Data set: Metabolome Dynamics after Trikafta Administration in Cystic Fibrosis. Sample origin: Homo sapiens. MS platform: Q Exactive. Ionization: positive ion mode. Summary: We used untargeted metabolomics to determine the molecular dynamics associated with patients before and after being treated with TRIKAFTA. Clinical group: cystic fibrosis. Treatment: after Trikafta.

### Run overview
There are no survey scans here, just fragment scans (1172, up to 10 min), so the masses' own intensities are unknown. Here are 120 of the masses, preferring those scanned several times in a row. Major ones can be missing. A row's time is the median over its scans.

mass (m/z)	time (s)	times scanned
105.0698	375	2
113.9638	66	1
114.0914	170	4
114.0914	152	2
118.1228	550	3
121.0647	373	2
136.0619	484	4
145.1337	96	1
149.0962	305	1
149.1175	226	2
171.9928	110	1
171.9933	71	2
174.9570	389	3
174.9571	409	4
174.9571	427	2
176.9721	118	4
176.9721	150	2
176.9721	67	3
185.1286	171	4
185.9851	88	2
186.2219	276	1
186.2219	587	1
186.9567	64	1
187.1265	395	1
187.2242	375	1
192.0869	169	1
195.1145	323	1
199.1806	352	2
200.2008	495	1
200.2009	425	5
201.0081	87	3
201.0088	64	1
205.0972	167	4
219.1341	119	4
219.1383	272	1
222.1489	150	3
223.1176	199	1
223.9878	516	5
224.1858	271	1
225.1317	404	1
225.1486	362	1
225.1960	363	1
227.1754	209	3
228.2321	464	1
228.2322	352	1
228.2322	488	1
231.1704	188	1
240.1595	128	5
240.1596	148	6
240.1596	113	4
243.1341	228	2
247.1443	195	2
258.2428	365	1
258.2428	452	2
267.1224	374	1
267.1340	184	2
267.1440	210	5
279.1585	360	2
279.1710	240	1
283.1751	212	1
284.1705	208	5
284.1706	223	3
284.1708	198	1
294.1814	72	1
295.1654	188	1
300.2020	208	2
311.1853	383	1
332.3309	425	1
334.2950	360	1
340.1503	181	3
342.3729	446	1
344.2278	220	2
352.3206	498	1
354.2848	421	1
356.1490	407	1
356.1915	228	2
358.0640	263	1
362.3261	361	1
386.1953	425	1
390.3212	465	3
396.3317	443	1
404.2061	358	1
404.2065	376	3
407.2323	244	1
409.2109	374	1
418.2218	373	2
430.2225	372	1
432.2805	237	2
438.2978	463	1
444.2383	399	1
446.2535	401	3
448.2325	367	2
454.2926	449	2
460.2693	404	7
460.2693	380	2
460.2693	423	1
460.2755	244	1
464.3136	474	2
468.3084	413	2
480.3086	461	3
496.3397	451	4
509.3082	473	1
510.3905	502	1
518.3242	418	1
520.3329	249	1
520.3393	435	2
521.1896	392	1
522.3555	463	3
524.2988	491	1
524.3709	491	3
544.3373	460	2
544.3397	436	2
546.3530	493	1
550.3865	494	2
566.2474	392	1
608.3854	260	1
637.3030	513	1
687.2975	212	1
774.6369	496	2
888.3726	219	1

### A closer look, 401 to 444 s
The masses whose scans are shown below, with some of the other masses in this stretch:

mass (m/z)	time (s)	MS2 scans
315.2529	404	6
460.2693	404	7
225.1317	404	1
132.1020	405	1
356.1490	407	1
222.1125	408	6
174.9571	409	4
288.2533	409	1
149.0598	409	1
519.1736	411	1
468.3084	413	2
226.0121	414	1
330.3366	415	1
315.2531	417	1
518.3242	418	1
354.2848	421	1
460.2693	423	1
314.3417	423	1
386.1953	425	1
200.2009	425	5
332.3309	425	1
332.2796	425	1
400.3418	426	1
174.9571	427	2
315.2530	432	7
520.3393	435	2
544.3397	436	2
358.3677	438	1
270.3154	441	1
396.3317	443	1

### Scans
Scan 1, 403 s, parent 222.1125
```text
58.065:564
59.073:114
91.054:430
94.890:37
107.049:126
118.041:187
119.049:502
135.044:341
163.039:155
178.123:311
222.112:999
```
Composition C12H16NO3+; not identified further. Estimated probability 1.00.
Fragment ions: 58.065 C3H8N+; 91.054 C7H7+; 107.049 C7H7O+; 118.041 C8H6O+•; 119.049 C8H7O+; 135.044 C8H7O2+; 163.039 C9H7O3+; 178.123 C11H16NO+; 222.112 C12H16NO3+ precursor

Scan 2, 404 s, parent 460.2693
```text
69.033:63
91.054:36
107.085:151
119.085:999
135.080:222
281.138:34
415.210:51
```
Precursor ion composition C26H38NO6+; no structure assigned.
Fragment ions: 69.033 C4H5O+; 107.085 C8H11+; 119.085 C9H11+; 135.080 C9H11O+

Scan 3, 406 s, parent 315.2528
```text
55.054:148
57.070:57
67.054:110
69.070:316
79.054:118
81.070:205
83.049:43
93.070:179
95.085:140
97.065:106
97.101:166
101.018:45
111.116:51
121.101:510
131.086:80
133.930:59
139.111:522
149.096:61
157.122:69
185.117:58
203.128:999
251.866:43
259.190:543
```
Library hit: Dibutyl sebacate; C18H34O4; [M+H]+; CCCCOC(=O)CCCCCCCCC(=O)OCCCC. Class: Lipids and lipid-like molecules > Fatty Acyls.
Fragment ions: 55.054 C4H7+; 57.070 C4H9+; 67.054 C5H7+; 69.070 C5H9+; 79.054 C6H7+; 81.070 C6H9+; 83.049 C5H7O+; 93.070 C7H9+; 95.085 C7H11+; 97.065 C6H9O+; 97.101 C7H13+; 111.116 C8H15+; 121.101 C9H13+; 131.086 C10H11+; 139.111 C9H15O+; 149.096 C10H13O+; 157.122 C9H17O2+; 185.117 C10H17O3+; 203.128 C10H19O4+; 259.190 C14H27O4+

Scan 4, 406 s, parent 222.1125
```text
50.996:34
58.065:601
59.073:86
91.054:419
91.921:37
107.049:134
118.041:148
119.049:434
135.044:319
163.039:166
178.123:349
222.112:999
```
Composition C12H16NO3+; not identified further. Estimated probability 1.00.
Fragment ions: 58.065 C3H8N+; 91.054 C7H7+; 107.049 C7H7O+; 118.041 C8H6O+•; 119.049 C8H7O+; 135.044 C8H7O2+; 163.039 C9H7O3+; 178.123 C11H16NO+; 222.112 C12H16NO3+ precursor

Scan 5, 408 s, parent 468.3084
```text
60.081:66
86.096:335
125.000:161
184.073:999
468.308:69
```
Composition C22H47NO7P+; not identified further. Estimated probability 1.00. Likely class: Glycerophospholipids.
Fragment ions: 60.081 C3H10N+; 86.096 C5H12N+; 125.000 C2H6O4P+; 184.073 C5H15NO4P+; 468.308 C22H47NO7P+ precursor

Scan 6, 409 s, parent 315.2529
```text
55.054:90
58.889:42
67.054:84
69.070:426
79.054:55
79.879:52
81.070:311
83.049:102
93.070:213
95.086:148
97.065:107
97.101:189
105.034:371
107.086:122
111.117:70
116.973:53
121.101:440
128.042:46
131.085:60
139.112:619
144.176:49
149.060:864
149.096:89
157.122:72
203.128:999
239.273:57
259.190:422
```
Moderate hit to Dibutyl sebacate, CCCCOC(=O)CCCCCCCCC(=O)OCCCC; C18H34O4 as [M+H]+. The formula is firmer than the structure.
Fragment ions: 55.054 C4H7+; 67.054 C5H7+; 69.070 C5H9+; 79.054 C6H7+; 81.070 C6H9+; 83.049 C5H7O+; 93.070 C7H9+; 95.086 C7H11+; 97.065 C6H9O+; 97.101 C7H13+; 107.086 C8H11+; 111.117 C8H15+; 121.101 C9H13+; 131.085 C10H11+; 139.112 C9H15O+; 149.096 C10H13O+; 157.122 C9H17O2+; 203.128 C10H19O4+; 259.190 C14H27O4+

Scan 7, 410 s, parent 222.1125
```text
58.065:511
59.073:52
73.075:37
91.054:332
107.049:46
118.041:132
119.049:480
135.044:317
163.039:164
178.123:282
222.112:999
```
Composition C12H16NO3+; not identified further. Estimated probability 1.00.
Fragment ions: 58.065 C3H8N+; 91.054 C7H7+; 107.049 C7H7O+; 118.041 C8H6O+•; 119.049 C8H7O+; 135.044 C8H7O2+; 163.039 C9H7O3+; 178.123 C11H16NO+; 222.112 C12H16NO3+ precursor

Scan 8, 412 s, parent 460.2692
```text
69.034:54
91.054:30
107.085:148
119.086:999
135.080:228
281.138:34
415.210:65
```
The ion is best explained as C26H38NO6+.
Fragment ions: 69.034 C4H5O+; 107.085 C8H11+; 119.086 C9H11+; 135.080 C9H11O+; 415.210 C24H31O6+

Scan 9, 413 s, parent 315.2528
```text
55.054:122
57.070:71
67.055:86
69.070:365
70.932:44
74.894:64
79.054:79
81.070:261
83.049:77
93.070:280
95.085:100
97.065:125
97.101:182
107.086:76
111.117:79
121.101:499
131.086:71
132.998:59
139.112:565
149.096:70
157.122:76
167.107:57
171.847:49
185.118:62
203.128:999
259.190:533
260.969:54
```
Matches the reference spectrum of Dibutyl sebacate. Formula C18H34O4, ion [M+H]+, structure C(=O)(CCCCCCCCC(=O)OCCCC)OCCCC.
Fragment ions: 55.054 C4H7+; 57.070 C4H9+; 67.055 C5H7+; 69.070 C5H9+; 79.054 C6H7+; 81.070 C6H9+; 83.049 C5H7O+; 93.070 C7H9+; 95.085 C7H11+; 97.065 C6H9O+; 97.101 C7H13+; 107.086 C8H11+; 111.117 C8H15+; 121.101 C9H13+; 131.086 C10H11+; 139.112 C9H15O+; 149.096 C10H13O+; 157.122 C9H17O2+; 167.107 C10H15O2+; 203.128 C10H19O4+; 259.190 C14H27O4+

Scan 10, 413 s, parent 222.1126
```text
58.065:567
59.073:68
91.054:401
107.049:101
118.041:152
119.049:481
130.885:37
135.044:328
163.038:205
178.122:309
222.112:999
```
Composition C12H16NO3+; not identified further. Estimated probability 1.00.
Fragment ions: 58.065 C3H8N+; 91.054 C7H7+; 107.049 C7H7O+; 118.041 C8H6O+•; 119.049 C8H7O+; 135.044 C8H7O2+; 163.038 C9H7O3+; 178.122 C11H16NO+; 222.112 C12H16NO3+ precursor

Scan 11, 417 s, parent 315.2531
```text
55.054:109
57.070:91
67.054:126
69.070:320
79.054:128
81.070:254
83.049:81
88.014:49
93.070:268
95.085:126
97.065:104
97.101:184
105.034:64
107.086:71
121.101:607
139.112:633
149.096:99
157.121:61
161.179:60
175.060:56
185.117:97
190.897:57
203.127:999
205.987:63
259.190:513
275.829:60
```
Dibutyl sebacate, C18H34O4, [M+H]+, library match (level 2). SMILES CCCCOC(=O)CCCCCCCCC(=O)OCCCC Isomers are not excluded. (Lipids and lipid-like molecules / Fatty Acyls).
Fragment ions: 55.054 C4H7+; 57.070 C4H9+; 67.054 C5H7+; 69.070 C5H9+; 79.054 C6H7+; 81.070 C6H9+; 83.049 C5H7O+; 93.070 C7H9+; 95.085 C7H11+; 97.065 C6H9O+; 97.101 C7H13+; 107.086 C8H11+; 121.101 C9H13+; 139.112 C9H15O+; 149.096 C10H13O+; 157.121 C9H17O2+; 185.117 C10H17O3+; 203.127 C10H19O4+; 259.190 C14H27O4+

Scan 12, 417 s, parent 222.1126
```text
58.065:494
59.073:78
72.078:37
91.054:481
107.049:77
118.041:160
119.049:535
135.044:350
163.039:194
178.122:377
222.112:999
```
Composition C12H16NO3+; not identified further. Estimated probability 1.00.
Fragment ions: 58.065 C3H8N+; 91.054 C7H7+; 107.049 C7H7O+; 118.041 C8H6O+•; 119.049 C8H7O+; 135.044 C8H7O2+; 163.039 C9H7O3+; 178.122 C11H16NO+; 222.112 C12H16NO3+ precursor

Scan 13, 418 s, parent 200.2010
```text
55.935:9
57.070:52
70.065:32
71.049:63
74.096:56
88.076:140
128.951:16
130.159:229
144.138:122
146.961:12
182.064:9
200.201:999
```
C12H26NO+; most likely C12H25NO as [M+H]+. No structure assigned. Estimated probability 0.99.
Possible structures for C12H25NO [M+H]+ (probability): N,N-dibutylbutanamide, CCCCN(CCCC)C(=O)CCC 0.47; something else 0.53
Fragment ions: 57.070 C4H9+; 70.065 C4H8N+; 71.049 C4H7O+; 74.096 C4H12N+; 88.076 C4H10NO+; 130.159 C8H20N+; 144.138 C8H18NO+; 200.201 C12H26NO+ precursor

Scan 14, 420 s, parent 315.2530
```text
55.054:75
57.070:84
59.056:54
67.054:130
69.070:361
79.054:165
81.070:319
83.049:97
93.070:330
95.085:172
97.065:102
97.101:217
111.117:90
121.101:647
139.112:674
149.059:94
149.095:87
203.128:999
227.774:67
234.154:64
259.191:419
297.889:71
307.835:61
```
Neutral formula C18H34O4 ([M+H]+); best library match Dibutyl sebacate, SMILES CCCCOC(=O)CCCCCCCCC(=O)OCCCC. (Fatty Acyls).
Fragment ions: 55.054 C4H7+; 57.070 C4H9+; 67.054 C5H7+; 69.070 C5H9+; 79.054 C6H7+; 81.070 C6H9+; 83.049 C5H7O+; 93.070 C7H9+; 95.085 C7H11+; 97.065 C6H9O+; 97.101 C7H13+; 111.117 C8H15+; 121.101 C9H13+; 139.112 C9H15O+; 149.095 C10H13O+; 203.128 C10H19O4+; 259.191 C14H27O4+

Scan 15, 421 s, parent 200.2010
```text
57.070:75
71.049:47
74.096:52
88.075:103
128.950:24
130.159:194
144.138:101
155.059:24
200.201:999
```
C12H26NO+; most likely C12H25NO as [M+H]+. No structure assigned. Estimated probability 0.99.
Possible structures for C12H25NO [M+H]+ (probability): N,N-dibutylbutanamide, CCCCN(CCCC)C(=O)CCC 0.47; something else 0.53
Fragment ions: 57.070 C4H9+; 71.049 C4H7O+; 74.096 C4H12N+; 88.075 C4H10NO+; 130.159 C8H20N+; 144.138 C8H18NO+; 200.201 C12H26NO+ precursor

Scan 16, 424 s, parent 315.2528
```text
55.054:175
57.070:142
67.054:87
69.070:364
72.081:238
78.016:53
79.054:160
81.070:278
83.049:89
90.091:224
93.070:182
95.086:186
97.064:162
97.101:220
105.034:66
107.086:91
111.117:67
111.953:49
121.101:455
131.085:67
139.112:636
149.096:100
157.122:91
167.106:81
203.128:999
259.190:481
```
[M+H]+, C18H34O4, CCCCOC(=O)CCCCCCCCC(=O)OCCCC, Dibutyl sebacate [level 2] Isomers are not excluded.
Fragment ions: 55.054 C4H7+; 57.070 C4H9+; 67.054 C5H7+; 69.070 C5H9+; 79.054 C6H7+; 81.070 C6H9+; 83.049 C5H7O+; 93.070 C7H9+; 95.086 C7H11+; 97.064 C6H9O+; 97.101 C7H13+; 107.086 C8H11+; 111.117 C8H15+; 121.101 C9H13+; 131.085 C10H11+; 139.112 C9H15O+; 149.096 C10H13O+; 157.122 C9H17O2+; 167.106 C10H15O2+; 203.128 C10H19O4+; 259.190 C14H27O4+

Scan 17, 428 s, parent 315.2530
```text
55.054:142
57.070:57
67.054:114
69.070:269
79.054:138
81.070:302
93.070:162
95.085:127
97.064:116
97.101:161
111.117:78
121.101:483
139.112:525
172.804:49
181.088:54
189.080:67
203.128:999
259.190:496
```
Neutral formula C18H34O4 ([M+H]+); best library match Dibutyl sebacate, SMILES CCCCOC(=O)CCCCCCCCC(=O)OCCCC.
Fragment ions: 55.054 C4H7+; 57.070 C4H9+; 67.054 C5H7+; 69.070 C5H9+; 79.054 C6H7+; 81.070 C6H9+; 93.070 C7H9+; 95.085 C7H11+; 97.064 C6H9O+; 97.101 C7H13+; 111.117 C8H15+; 121.101 C9H13+; 139.112 C9H15O+; 203.128 C10H19O4+; 259.190 C14H27O4+

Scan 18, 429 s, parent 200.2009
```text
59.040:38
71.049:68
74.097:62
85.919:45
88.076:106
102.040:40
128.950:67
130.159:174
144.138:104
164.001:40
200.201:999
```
C12H26NO+; most likely C12H25NO as [M+H]+. No structure assigned. Estimated probability 0.94.
Possible structures for C12H25NO [M+H]+ (probability): N,N-dibutylbutanamide, CCCCN(CCCC)C(=O)CCC 0.47; something else 0.53
Fragment ions: 71.049 C4H7O+; 74.097 C4H12N+; 88.076 C4H10NO+; 130.159 C8H20N+; 144.138 C8H18NO+; 200.201 C12H26NO+ precursor

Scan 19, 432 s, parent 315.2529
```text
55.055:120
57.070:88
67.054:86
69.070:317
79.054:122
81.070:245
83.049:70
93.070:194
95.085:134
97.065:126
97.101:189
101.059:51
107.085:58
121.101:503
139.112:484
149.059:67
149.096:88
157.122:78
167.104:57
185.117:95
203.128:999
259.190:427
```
Level 2: Dibutyl sebacate | C18H34O4 | [M+H]+ | CCCCOC(=O)CCCCCCCCC(=O)OCCCC.
Fragment ions: 55.055 C4H7+; 57.070 C4H9+; 67.054 C5H7+; 69.070 C5H9+; 79.054 C6H7+; 81.070 C6H9+; 83.049 C5H7O+; 93.070 C7H9+; 95.085 C7H11+; 97.065 C6H9O+; 97.101 C7H13+; 107.085 C8H11+; 121.101 C9H13+; 139.112 C9H15O+; 149.096 C10H13O+; 157.122 C9H17O2+; 185.117 C10H17O3+; 203.128 C10H19O4+; 259.190 C14H27O4+

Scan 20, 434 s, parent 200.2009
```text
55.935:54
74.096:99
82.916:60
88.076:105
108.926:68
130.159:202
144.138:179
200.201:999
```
C12H26NO+; most likely C12H25NO as [M+H]+. No structure assigned. Estimated probability 0.94.
Possible structures for C12H25NO [M+H]+ (probability): N,N-dibutylbutanamide, CCCCN(CCCC)C(=O)CCC 0.28; N,N-dibutyl-2-methylpropanamide, CCCCN(CCCC)C(=O)C(C)C 0.14; something else 0.58
Fragment ions: 74.096 C4H12N+; 88.076 C4H10NO+; 130.159 C8H20N+; 144.138 C8H18NO+; 200.201 C12H26NO+ precursor

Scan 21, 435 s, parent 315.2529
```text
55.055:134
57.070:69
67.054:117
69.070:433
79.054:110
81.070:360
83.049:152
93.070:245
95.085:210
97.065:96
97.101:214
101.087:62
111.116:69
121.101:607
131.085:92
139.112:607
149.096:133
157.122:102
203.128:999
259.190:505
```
Dibutyl sebacate, C18H34O4, [M+H]+, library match (level 2). SMILES CCCCOC(=O)CCCCCCCCC(=O)OCCCC.
Fragment ions: 55.055 C4H7+; 57.070 C4H9+; 67.054 C5H7+; 69.070 C5H9+; 79.054 C6H7+; 81.070 C6H9+; 83.049 C5H7O+; 93.070 C7H9+; 95.085 C7H11+; 97.065 C6H9O+; 97.101 C7H13+; 121.101 C9H13+; 131.085 C10H11+; 139.112 C9H15O+; 149.096 C10H13O+; 157.122 C9H17O2+; 203.128 C10H19O4+; 259.190 C14H27O4+

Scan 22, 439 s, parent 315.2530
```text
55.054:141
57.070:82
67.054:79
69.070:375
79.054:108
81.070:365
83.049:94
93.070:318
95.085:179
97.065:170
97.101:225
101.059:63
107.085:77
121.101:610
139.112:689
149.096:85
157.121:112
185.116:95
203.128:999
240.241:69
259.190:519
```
Dibutyl sebacate, C18H34O4, [M+H]+, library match (level 2). SMILES CCCCOC(=O)CCCCCCCCC(=O)OCCCC No standard was run, so an isomer is possible.
Fragment ions: 55.054 C4H7+; 57.070 C4H9+; 67.054 C5H7+; 69.070 C5H9+; 79.054 C6H7+; 81.070 C6H9+; 83.049 C5H7O+; 93.070 C7H9+; 95.085 C7H11+; 97.065 C6H9O+; 97.101 C7H13+; 107.085 C8H11+; 121.101 C9H13+; 139.112 C9H15O+; 149.096 C10H13O+; 157.121 C9H17O2+; 185.116 C10H17O3+; 203.128 C10H19O4+; 259.190 C14H27O4+

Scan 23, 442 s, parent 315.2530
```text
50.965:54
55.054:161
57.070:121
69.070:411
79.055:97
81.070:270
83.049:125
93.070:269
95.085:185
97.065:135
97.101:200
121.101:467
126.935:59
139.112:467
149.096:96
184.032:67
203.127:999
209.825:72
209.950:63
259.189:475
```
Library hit: Dibutyl sebacate; C18H34O4; [M+H]+; CCCCOC(=O)CCCCCCCCC(=O)OCCCC. (Lipids and lipid-like molecules > Fatty Acyls).
Fragment ions: 55.054 C4H7+; 57.070 C4H9+; 69.070 C5H9+; 79.055 C6H7+; 81.070 C6H9+; 83.049 C5H7O+; 93.070 C7H9+; 95.085 C7H11+; 97.065 C6H9O+; 97.101 C7H13+; 121.101 C9H13+; 139.112 C9H15O+; 149.096 C10H13O+; 203.127 C10H19O4+

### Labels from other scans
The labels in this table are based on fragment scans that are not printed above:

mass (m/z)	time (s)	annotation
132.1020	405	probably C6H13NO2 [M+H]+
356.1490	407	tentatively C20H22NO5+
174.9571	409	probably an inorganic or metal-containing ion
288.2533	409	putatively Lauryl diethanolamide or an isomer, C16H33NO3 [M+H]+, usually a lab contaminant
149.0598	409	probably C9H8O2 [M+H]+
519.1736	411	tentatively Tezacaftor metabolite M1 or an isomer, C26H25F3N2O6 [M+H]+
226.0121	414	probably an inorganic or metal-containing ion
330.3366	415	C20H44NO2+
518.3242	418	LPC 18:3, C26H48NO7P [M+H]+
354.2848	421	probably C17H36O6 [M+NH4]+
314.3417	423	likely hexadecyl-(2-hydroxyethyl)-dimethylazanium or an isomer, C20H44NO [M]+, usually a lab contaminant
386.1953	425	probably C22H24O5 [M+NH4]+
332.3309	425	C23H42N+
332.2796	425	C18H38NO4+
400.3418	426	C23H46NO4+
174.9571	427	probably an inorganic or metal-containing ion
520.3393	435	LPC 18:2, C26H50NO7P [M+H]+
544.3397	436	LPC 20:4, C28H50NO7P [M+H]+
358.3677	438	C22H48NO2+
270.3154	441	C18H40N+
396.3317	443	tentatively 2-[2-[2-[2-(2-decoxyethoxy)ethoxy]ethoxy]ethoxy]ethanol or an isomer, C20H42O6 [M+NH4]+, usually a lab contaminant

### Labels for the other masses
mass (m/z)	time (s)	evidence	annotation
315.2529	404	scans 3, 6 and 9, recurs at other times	putatively Dibutyl sebacate, C18H34O4 [M+H]+, usually a lab contaminant (perhaps background, or a peak's tail)
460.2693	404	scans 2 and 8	C26H38NO6+
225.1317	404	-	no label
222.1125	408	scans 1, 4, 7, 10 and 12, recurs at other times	C12H16NO3+ (perhaps background, or a peak's tail)
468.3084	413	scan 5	C22H47NO7P+
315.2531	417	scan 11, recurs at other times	putatively Dibutyl sebacate, C18H34O4 [M+H]+, usually a lab contaminant (perhaps background, or a peak's tail)
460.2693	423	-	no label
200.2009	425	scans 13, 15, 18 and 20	probably C12H25NO [M+H]+
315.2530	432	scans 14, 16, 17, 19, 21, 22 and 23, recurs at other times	putatively Dibutyl sebacate, C18H34O4 [M+H]+, usually a lab contaminant (perhaps background, or a peak's tail)